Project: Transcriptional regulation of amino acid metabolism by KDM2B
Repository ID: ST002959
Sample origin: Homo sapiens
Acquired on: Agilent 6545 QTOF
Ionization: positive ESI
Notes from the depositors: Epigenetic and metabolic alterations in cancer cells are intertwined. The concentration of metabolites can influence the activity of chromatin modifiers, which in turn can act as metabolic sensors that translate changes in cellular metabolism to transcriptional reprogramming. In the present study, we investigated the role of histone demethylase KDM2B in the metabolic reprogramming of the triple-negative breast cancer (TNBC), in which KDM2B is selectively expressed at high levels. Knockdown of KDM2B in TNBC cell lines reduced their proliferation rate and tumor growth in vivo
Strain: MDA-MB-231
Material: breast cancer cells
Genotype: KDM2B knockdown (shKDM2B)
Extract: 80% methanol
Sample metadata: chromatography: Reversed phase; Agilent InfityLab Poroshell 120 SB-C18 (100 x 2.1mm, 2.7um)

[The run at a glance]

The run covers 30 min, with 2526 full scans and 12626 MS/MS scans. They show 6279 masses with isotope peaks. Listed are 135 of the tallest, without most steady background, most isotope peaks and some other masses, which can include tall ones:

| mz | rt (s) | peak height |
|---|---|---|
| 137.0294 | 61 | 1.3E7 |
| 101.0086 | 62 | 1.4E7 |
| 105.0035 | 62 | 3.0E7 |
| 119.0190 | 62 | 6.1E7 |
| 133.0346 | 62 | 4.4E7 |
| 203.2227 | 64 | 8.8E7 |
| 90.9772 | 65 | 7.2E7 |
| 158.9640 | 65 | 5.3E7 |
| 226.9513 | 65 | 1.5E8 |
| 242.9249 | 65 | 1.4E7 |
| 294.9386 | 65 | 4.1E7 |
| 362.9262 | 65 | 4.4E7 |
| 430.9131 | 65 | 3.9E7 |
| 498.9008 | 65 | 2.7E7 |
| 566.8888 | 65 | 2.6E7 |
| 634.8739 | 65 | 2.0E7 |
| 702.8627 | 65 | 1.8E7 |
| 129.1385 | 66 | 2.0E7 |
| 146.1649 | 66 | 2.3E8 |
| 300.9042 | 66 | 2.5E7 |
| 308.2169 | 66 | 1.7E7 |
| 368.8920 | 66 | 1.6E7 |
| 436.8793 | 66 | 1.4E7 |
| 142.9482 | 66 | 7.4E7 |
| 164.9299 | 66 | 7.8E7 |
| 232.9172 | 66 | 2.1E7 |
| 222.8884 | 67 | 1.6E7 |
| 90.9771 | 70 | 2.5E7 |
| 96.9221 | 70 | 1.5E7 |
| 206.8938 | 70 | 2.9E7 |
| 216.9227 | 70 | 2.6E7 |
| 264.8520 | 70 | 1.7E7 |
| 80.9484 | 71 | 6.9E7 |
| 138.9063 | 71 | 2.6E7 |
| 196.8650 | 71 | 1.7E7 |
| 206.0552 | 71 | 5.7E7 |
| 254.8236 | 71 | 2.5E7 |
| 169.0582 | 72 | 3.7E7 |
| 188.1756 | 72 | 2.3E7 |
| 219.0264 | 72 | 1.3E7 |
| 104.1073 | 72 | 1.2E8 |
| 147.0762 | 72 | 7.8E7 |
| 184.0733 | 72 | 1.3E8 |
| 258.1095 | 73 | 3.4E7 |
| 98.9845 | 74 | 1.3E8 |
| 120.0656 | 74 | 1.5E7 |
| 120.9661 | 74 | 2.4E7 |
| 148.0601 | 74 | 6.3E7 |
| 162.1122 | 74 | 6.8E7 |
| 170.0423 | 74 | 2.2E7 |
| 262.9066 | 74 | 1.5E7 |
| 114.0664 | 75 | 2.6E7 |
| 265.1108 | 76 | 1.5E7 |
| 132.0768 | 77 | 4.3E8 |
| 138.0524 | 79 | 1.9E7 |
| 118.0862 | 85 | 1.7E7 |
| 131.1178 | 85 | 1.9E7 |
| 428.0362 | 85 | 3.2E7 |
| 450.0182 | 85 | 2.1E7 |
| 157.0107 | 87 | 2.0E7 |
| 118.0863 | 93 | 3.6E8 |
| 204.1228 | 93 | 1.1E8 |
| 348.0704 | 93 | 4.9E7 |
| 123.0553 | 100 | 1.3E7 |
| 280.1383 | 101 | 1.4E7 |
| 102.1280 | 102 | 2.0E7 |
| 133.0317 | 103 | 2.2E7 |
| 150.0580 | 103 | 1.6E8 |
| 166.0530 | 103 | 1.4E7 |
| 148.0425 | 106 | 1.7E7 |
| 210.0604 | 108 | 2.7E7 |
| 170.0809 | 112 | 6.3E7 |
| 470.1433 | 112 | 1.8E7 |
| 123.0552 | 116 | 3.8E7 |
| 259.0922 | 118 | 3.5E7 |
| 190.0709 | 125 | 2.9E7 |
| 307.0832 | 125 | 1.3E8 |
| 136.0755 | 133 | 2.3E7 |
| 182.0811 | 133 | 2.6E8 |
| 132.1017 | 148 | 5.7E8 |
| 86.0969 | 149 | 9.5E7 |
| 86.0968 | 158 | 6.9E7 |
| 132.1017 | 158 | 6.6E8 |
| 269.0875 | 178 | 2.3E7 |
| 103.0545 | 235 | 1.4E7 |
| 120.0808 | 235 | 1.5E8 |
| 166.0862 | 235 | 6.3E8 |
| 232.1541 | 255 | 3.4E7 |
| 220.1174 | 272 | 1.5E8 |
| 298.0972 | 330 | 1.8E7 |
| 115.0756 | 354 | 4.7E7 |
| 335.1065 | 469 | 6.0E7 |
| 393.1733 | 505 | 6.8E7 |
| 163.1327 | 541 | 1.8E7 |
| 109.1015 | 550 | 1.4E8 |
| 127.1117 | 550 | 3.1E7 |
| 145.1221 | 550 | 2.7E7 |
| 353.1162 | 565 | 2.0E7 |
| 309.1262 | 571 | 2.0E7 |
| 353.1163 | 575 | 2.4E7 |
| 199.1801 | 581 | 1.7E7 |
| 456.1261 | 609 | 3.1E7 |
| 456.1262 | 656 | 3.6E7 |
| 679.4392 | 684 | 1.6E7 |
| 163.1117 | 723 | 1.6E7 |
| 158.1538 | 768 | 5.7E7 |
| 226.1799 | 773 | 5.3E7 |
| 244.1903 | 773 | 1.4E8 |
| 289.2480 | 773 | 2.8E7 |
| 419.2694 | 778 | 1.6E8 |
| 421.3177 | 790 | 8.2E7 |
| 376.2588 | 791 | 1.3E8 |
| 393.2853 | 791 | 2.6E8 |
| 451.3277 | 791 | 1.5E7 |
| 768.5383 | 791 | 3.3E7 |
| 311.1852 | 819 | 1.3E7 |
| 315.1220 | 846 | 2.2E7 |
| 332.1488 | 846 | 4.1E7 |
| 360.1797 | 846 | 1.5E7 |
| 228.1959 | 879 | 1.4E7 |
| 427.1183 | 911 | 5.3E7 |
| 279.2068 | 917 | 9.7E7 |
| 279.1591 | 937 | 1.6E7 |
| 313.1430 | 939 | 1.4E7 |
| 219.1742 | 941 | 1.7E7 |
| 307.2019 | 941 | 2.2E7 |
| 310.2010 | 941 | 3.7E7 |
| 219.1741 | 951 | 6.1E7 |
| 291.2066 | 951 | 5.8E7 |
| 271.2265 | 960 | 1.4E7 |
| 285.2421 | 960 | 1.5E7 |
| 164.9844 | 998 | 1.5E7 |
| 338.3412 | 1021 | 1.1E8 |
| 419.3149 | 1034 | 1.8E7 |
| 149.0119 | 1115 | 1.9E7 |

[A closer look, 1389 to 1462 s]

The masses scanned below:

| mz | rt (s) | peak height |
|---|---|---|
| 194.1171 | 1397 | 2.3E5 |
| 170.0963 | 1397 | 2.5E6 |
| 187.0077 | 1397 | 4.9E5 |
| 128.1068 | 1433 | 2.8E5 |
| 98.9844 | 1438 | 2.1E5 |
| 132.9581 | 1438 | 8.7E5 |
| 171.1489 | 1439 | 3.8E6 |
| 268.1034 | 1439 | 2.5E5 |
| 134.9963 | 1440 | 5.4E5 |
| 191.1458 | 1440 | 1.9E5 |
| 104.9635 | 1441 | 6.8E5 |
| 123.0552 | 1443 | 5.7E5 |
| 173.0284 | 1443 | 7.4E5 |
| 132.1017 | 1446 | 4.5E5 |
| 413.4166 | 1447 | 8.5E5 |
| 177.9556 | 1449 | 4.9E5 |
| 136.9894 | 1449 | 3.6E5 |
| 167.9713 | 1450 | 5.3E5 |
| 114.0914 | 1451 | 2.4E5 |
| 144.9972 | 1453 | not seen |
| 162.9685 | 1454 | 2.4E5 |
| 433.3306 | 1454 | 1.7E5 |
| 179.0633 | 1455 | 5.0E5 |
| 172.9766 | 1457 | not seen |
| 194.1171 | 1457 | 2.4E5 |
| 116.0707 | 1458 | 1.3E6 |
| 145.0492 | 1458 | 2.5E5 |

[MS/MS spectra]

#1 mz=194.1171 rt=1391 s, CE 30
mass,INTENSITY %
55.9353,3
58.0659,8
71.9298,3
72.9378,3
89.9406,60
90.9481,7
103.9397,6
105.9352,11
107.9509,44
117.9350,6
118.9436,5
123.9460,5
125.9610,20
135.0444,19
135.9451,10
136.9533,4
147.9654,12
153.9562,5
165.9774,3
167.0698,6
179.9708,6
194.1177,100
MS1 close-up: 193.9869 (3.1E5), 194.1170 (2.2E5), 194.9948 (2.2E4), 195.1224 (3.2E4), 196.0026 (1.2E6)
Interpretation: Best ion formula, uncertain: C11H16NO2+. Some main peaks are unassigned, so the spectrum may be mixed. The spectrum may be mixed.

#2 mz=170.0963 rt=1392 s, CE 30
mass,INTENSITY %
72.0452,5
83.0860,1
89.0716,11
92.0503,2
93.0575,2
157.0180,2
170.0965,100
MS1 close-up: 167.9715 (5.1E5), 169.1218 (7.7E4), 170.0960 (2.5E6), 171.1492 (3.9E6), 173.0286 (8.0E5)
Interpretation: Composition C12H12N+; not identified further.

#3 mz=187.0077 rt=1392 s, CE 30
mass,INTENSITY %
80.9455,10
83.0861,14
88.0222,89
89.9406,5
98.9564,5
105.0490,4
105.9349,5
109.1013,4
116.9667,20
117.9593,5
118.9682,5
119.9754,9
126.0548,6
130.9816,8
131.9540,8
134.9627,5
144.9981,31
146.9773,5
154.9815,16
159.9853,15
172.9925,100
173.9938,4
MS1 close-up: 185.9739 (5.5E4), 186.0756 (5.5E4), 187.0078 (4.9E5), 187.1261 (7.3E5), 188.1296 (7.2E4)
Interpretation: Precursor loses C2H2O to 144.9981. Formula: undetermined. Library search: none. The spectrum may be mixed.

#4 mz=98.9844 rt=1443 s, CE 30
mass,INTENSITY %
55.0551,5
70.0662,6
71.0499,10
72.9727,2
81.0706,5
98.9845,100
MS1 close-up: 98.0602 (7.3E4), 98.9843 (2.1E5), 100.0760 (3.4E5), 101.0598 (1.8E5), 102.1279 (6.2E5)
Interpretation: Formula: undetermined. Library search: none.

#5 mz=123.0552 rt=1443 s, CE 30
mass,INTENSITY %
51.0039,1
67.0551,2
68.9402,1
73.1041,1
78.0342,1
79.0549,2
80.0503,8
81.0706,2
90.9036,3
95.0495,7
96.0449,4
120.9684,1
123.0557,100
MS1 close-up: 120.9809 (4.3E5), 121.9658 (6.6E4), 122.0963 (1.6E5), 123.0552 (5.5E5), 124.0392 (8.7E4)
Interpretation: Tentatively Nicotinamide, NC(=O)c1cccnc1 (C6H6N2O, [M+H]+).

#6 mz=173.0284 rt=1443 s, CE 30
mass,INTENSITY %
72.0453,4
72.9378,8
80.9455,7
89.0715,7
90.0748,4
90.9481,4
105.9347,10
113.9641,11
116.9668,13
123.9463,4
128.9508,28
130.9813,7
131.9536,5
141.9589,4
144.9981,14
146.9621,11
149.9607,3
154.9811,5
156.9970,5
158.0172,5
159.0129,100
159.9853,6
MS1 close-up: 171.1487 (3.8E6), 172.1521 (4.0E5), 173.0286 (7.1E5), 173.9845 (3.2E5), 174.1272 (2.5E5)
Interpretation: Likely inorganic or metal-containing ion. Estimated probability 0.80.

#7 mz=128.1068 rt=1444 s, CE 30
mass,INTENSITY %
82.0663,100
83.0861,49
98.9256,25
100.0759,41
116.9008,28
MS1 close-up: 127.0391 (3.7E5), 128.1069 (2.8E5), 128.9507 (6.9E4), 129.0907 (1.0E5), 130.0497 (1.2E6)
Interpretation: Tentatively N-Cyclohexylformamide, O=CNC1CCCCC1 (C7H13NO, [M+H]+). This scan alone may not settle the call. Estimated probability 0.52.
Candidates for C7H13NO [M+H]+, with the chance of each:
N-Cyclohexylformamide, O=CNC1CCCCC1 (0.52)
other (0.48)
Peak assignments:
82.0663 C5H8N+
83.0861 C6H11+
100.0759 C5H10NO+

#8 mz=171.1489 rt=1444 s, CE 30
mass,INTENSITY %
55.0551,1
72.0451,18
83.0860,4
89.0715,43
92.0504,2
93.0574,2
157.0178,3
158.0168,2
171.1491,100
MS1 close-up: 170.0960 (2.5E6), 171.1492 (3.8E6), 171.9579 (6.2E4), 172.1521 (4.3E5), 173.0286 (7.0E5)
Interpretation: Tentatively 3-Cyclohexyl-1,1-dimethylurea, CN(C)C(=O)NC1CCCCC1 (C9H18N2O, [M+H]+). Estimated probability 0.65.
Candidates for C9H18N2O [M+H]+, with the chance of each:
3-Cyclohexyl-1,1-dimethylurea, CN(C)C(=O)NC1CCCCC1 (0.65)
other (0.35)
Peak assignments:
72.0451 C3H6NO+
83.0860 C6H11+
89.0715 C3H9N2O+
92.0504 C6H6N+
171.1491 C9H19N2O+ precursor

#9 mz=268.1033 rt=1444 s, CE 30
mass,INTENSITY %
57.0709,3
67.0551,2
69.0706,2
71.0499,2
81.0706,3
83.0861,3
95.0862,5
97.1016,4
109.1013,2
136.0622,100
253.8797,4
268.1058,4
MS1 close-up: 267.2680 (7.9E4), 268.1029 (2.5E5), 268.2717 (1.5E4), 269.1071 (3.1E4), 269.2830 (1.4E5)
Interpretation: Tentatively Adenosine, Nc1ncnc2c1ncn2C1OC(CO)C(O)C1O (C10H13N5O4, [M+H]+). Estimated probability 0.54. Likely class: Purine nucleosides.
Candidates for C10H13N5O4 [M+H]+, with the chance of each:
Adenosine, Nc1ncnc2c1ncn2C1OC(CO)C(O)C1O (0.54)
other (0.46)
Peak assignments:
95.0862 C7H11+
136.0622 C5H6N5+
268.1058 C10H14N5O4+ precursor

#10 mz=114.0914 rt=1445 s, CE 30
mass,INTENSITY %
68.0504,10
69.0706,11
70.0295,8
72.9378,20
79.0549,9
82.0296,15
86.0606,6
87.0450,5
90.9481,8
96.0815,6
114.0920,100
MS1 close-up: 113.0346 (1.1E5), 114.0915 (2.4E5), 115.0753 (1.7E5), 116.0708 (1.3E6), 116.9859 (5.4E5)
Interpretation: Composition C6H12NO+; not identified further. Estimated probability 1.00.
Peak assignments:
68.0504 C4H6N+
69.0706 C5H9+
70.0295 C3H4NO+
79.0549 C6H7+
86.0606 C4H8NO+
96.0815 C6H10N+
114.0920 C6H12NO+ precursor

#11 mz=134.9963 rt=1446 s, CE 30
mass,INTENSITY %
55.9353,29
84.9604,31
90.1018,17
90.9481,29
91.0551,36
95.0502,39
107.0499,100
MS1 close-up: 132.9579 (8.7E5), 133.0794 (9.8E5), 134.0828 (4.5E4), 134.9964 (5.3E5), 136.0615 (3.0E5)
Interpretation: Formula: undetermined. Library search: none.

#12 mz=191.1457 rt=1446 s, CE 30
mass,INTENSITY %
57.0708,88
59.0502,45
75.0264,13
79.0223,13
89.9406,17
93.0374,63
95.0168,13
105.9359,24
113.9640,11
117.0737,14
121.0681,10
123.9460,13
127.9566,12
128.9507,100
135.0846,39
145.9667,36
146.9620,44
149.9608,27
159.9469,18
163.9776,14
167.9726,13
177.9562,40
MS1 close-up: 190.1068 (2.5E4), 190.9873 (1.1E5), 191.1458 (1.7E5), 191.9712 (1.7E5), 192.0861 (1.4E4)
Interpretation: Precursor loses C4H8 to 135.0846. Formula: undetermined. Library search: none.

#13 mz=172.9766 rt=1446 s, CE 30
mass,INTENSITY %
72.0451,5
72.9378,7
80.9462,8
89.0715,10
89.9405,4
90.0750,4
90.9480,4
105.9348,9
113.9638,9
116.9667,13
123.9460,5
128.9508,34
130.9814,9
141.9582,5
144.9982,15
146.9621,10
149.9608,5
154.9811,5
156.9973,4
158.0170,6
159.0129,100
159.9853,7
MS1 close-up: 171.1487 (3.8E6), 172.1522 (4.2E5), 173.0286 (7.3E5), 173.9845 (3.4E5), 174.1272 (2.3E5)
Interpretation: Likely inorganic or metal-containing ion. Estimated probability 0.80.

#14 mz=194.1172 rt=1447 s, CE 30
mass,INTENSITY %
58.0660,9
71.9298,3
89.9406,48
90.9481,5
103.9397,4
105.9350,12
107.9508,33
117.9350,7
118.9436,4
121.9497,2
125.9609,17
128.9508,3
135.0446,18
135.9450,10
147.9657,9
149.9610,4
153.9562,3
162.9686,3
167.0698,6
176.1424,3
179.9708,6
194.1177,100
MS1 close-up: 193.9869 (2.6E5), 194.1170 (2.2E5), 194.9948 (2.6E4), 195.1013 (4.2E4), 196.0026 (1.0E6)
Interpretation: Best ion formula, uncertain: C11H16NO2+. Some main peaks are unassigned, so the spectrum may be mixed. The spectrum may be mixed.

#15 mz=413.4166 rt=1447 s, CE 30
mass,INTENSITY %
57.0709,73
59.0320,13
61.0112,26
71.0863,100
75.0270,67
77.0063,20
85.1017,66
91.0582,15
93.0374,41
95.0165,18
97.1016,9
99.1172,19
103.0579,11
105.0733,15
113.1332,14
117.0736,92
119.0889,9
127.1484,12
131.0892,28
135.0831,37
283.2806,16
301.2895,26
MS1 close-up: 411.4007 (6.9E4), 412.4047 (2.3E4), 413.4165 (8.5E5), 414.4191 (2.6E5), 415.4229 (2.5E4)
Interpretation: Small ions: 127.1484 C9H19+, 113.1332 C8H17+, 99.1172 C7H15+, 97.1016 C7H13+, 85.1017 C6H13+, 71.0863 C5H11+. Formula: undetermined. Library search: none.

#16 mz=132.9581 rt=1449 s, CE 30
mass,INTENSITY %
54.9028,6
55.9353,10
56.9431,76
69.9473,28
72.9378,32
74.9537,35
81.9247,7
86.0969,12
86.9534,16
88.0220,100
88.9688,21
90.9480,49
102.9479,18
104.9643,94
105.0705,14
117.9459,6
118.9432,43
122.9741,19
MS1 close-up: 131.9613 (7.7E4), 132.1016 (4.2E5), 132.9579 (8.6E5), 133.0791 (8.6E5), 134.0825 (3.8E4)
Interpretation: Likely inorganic or metal-containing ion. Estimated probability 0.80. The spectrum may be mixed.

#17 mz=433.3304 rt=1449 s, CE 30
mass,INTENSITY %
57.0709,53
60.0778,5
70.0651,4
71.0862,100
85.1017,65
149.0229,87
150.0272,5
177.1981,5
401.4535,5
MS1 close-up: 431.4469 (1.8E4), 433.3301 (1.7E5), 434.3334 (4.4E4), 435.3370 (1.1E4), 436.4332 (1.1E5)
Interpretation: Likely formula C27H44O4 ([M+H]+, ion C27H45O4+). Estimated probability 0.92.
Candidates for C27H44O4 [M+H]+, with the chance of each:
CC(C)CCCCCCCOC(=O)c1ccccc1C(=O)OCCCCCCC(C)C (0.14)
2-O-decyl 1-O-nonyl benzene-1,2-dicarboxylate, CCCCCCCCCCOC(=O)c1ccccc1C(=O)OCCCCCCCCC (0.09)
other (0.77)
Peak assignments:
57.0709 C4H9+
71.0862 C5H11+
85.1017 C6H13+

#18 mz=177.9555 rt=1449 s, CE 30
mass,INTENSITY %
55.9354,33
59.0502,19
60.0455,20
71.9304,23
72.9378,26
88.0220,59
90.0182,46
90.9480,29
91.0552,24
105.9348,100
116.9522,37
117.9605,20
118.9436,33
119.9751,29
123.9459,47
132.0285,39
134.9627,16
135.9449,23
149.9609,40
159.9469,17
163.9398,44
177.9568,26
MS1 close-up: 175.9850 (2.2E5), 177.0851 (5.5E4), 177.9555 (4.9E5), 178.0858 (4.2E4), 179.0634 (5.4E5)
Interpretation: Likely inorganic or metal-containing ion. Estimated probability 0.80.

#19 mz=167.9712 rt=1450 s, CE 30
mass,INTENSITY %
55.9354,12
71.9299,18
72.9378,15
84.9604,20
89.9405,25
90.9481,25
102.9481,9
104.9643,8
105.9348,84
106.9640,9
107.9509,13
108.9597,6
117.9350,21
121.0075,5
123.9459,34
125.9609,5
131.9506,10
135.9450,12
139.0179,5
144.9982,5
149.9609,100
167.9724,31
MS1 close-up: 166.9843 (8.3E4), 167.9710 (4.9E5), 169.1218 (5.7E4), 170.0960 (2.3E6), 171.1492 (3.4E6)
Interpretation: Likely inorganic or metal-containing ion. Estimated probability 0.80.

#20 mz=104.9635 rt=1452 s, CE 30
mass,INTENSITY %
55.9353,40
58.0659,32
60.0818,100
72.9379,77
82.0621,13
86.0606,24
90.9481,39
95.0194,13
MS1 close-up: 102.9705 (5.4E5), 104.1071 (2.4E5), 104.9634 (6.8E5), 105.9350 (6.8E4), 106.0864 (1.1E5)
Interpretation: Reads as iron adduct ion (FeCH5O2+). Estimated probability 0.97.

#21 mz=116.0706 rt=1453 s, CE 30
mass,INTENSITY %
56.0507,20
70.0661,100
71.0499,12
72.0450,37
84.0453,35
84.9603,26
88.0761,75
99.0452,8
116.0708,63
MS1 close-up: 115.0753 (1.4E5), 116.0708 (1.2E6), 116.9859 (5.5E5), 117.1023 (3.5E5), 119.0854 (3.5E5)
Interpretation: Likely formula C5H9NO2 ([M+H]+, ion C5H10NO2+). Estimated probability 0.77.
Peak assignments:
56.0507 C3H6N+
70.0661 C4H8N+
71.0499 C4H7O+
72.0450 C3H6NO+
84.0453 C4H6NO+
88.0761 C4H10NO+
99.0452 C5H7O2+
116.0708 C5H10NO2+ precursor

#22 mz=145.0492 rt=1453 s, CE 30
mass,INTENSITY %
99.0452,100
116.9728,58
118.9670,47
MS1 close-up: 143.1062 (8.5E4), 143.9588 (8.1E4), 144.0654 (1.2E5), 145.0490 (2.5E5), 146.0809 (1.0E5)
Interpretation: Composition C6H9O4+; not identified further. Possibly formed in the source.

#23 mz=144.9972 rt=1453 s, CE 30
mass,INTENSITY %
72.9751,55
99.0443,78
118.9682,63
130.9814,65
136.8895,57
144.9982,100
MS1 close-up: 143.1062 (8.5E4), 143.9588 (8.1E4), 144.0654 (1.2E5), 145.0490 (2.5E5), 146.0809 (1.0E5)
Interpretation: Likely inorganic or metal-containing ion. Estimated probability 0.65.

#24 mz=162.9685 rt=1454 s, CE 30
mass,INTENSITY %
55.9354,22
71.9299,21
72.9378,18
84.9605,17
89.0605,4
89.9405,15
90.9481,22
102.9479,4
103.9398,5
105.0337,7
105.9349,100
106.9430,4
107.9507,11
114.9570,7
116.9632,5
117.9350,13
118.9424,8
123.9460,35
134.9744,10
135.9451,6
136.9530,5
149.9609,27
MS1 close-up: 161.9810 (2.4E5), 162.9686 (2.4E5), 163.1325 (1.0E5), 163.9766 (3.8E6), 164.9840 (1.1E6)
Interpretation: Likely inorganic or metal-containing ion. Estimated probability 0.80.

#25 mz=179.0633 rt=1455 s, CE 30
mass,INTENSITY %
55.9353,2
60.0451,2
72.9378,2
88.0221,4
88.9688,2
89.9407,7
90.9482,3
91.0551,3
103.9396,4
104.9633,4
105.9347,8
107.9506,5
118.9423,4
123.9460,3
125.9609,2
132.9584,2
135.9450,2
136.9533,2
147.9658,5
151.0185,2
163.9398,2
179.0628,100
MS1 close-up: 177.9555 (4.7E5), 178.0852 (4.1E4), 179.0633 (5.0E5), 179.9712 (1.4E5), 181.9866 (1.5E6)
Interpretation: Likely inorganic or metal-containing ion. Estimated probability 0.80.

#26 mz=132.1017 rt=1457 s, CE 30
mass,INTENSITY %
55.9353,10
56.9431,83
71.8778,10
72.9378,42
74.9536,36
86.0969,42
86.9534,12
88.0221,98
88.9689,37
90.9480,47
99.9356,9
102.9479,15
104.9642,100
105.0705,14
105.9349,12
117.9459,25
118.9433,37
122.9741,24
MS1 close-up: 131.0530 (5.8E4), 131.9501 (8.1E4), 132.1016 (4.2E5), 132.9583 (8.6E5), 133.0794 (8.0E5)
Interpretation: Composition C6H14NO2+; not identified further. Some main peaks are unassigned, so the spectrum may be mixed.

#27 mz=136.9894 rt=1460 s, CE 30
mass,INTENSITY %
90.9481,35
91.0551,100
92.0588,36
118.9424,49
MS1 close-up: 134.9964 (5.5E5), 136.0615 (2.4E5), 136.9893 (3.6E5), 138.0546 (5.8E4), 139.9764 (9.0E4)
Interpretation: Likely inorganic or metal-containing ion. This scan alone may not settle the call. Estimated probability 0.78.

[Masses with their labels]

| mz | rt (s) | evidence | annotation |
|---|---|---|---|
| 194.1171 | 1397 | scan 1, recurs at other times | tentatively C11H16NO2+ (the spectrum may be mixed) (perhaps background, or a peak's tail) |
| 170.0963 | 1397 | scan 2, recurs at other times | probably C12H12N+ (perhaps background, or a peak's tail) |
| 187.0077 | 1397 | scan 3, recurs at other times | unknown (perhaps background, or a peak's tail) |
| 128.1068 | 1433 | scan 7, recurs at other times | tentatively N-Cyclohexylformamide, C7H13NO [M+H]+ (perhaps background, or a peak's tail) |
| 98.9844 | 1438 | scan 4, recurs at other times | unknown (perhaps background, or a peak's tail) |
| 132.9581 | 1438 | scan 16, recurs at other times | probably an inorganic or metal-containing ion (perhaps background, or a peak's tail) |
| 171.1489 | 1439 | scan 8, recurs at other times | tentatively 3-Cyclohexyl-1,1-dimethylurea, C9H18N2O [M+H]+ (perhaps background, or a peak's tail) |
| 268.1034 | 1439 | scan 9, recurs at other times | tentatively Adenosine, C10H13N5O4 [M+H]+ (perhaps background, or a peak's tail) |
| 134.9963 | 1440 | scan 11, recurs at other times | unknown (perhaps background, or a peak's tail) |
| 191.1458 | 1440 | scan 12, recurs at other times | unknown (perhaps background, or a peak's tail) |
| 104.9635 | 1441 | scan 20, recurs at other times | probably an iron adduct ion (perhaps background, or a peak's tail) |
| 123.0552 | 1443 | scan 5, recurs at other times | tentatively Nicotinamide, C6H6N2O [M+H]+ (perhaps background, or a peak's tail) |
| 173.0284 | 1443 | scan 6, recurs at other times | probably an inorganic or metal-containing ion (perhaps background, or a peak's tail) |
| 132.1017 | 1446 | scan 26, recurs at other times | probably C6H14NO2+ (the spectrum may be mixed) (perhaps background, or a peak's tail) |
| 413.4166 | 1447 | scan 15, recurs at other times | unknown (perhaps background, or a peak's tail) |
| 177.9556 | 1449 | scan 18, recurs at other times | probably an inorganic or metal-containing ion (perhaps background, or a peak's tail) |
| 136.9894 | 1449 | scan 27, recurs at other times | probably an inorganic or metal-containing ion (perhaps background, or a peak's tail) |
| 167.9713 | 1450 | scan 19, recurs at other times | probably an inorganic or metal-containing ion (perhaps background, or a peak's tail) |
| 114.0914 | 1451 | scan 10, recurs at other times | C6H12NO+ (perhaps background, or a peak's tail) |
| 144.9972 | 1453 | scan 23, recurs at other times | probably an inorganic or metal-containing ion (not in the survey scan, so doubtful) (perhaps background, or a peak's tail) |
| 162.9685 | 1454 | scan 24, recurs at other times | probably an inorganic or metal-containing ion (perhaps background, or a peak's tail) |
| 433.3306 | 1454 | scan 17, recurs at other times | probably C27H44O4 [M+H]+ (perhaps background, or a peak's tail) |
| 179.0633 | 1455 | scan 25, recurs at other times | probably an inorganic or metal-containing ion (perhaps background, or a peak's tail) |
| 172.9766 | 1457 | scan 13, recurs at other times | probably an inorganic or metal-containing ion (not in the survey scan, so doubtful) (perhaps background, or a peak's tail) |
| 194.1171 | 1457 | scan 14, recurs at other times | tentatively C11H16NO2+ (the spectrum may be mixed) (perhaps background, or a peak's tail) |
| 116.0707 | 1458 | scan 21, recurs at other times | probably C5H9NO2 [M+H]+ (perhaps background, or a peak's tail) |
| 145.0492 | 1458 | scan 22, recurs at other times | probably C6H9O4+ (perhaps background, or a peak's tail) |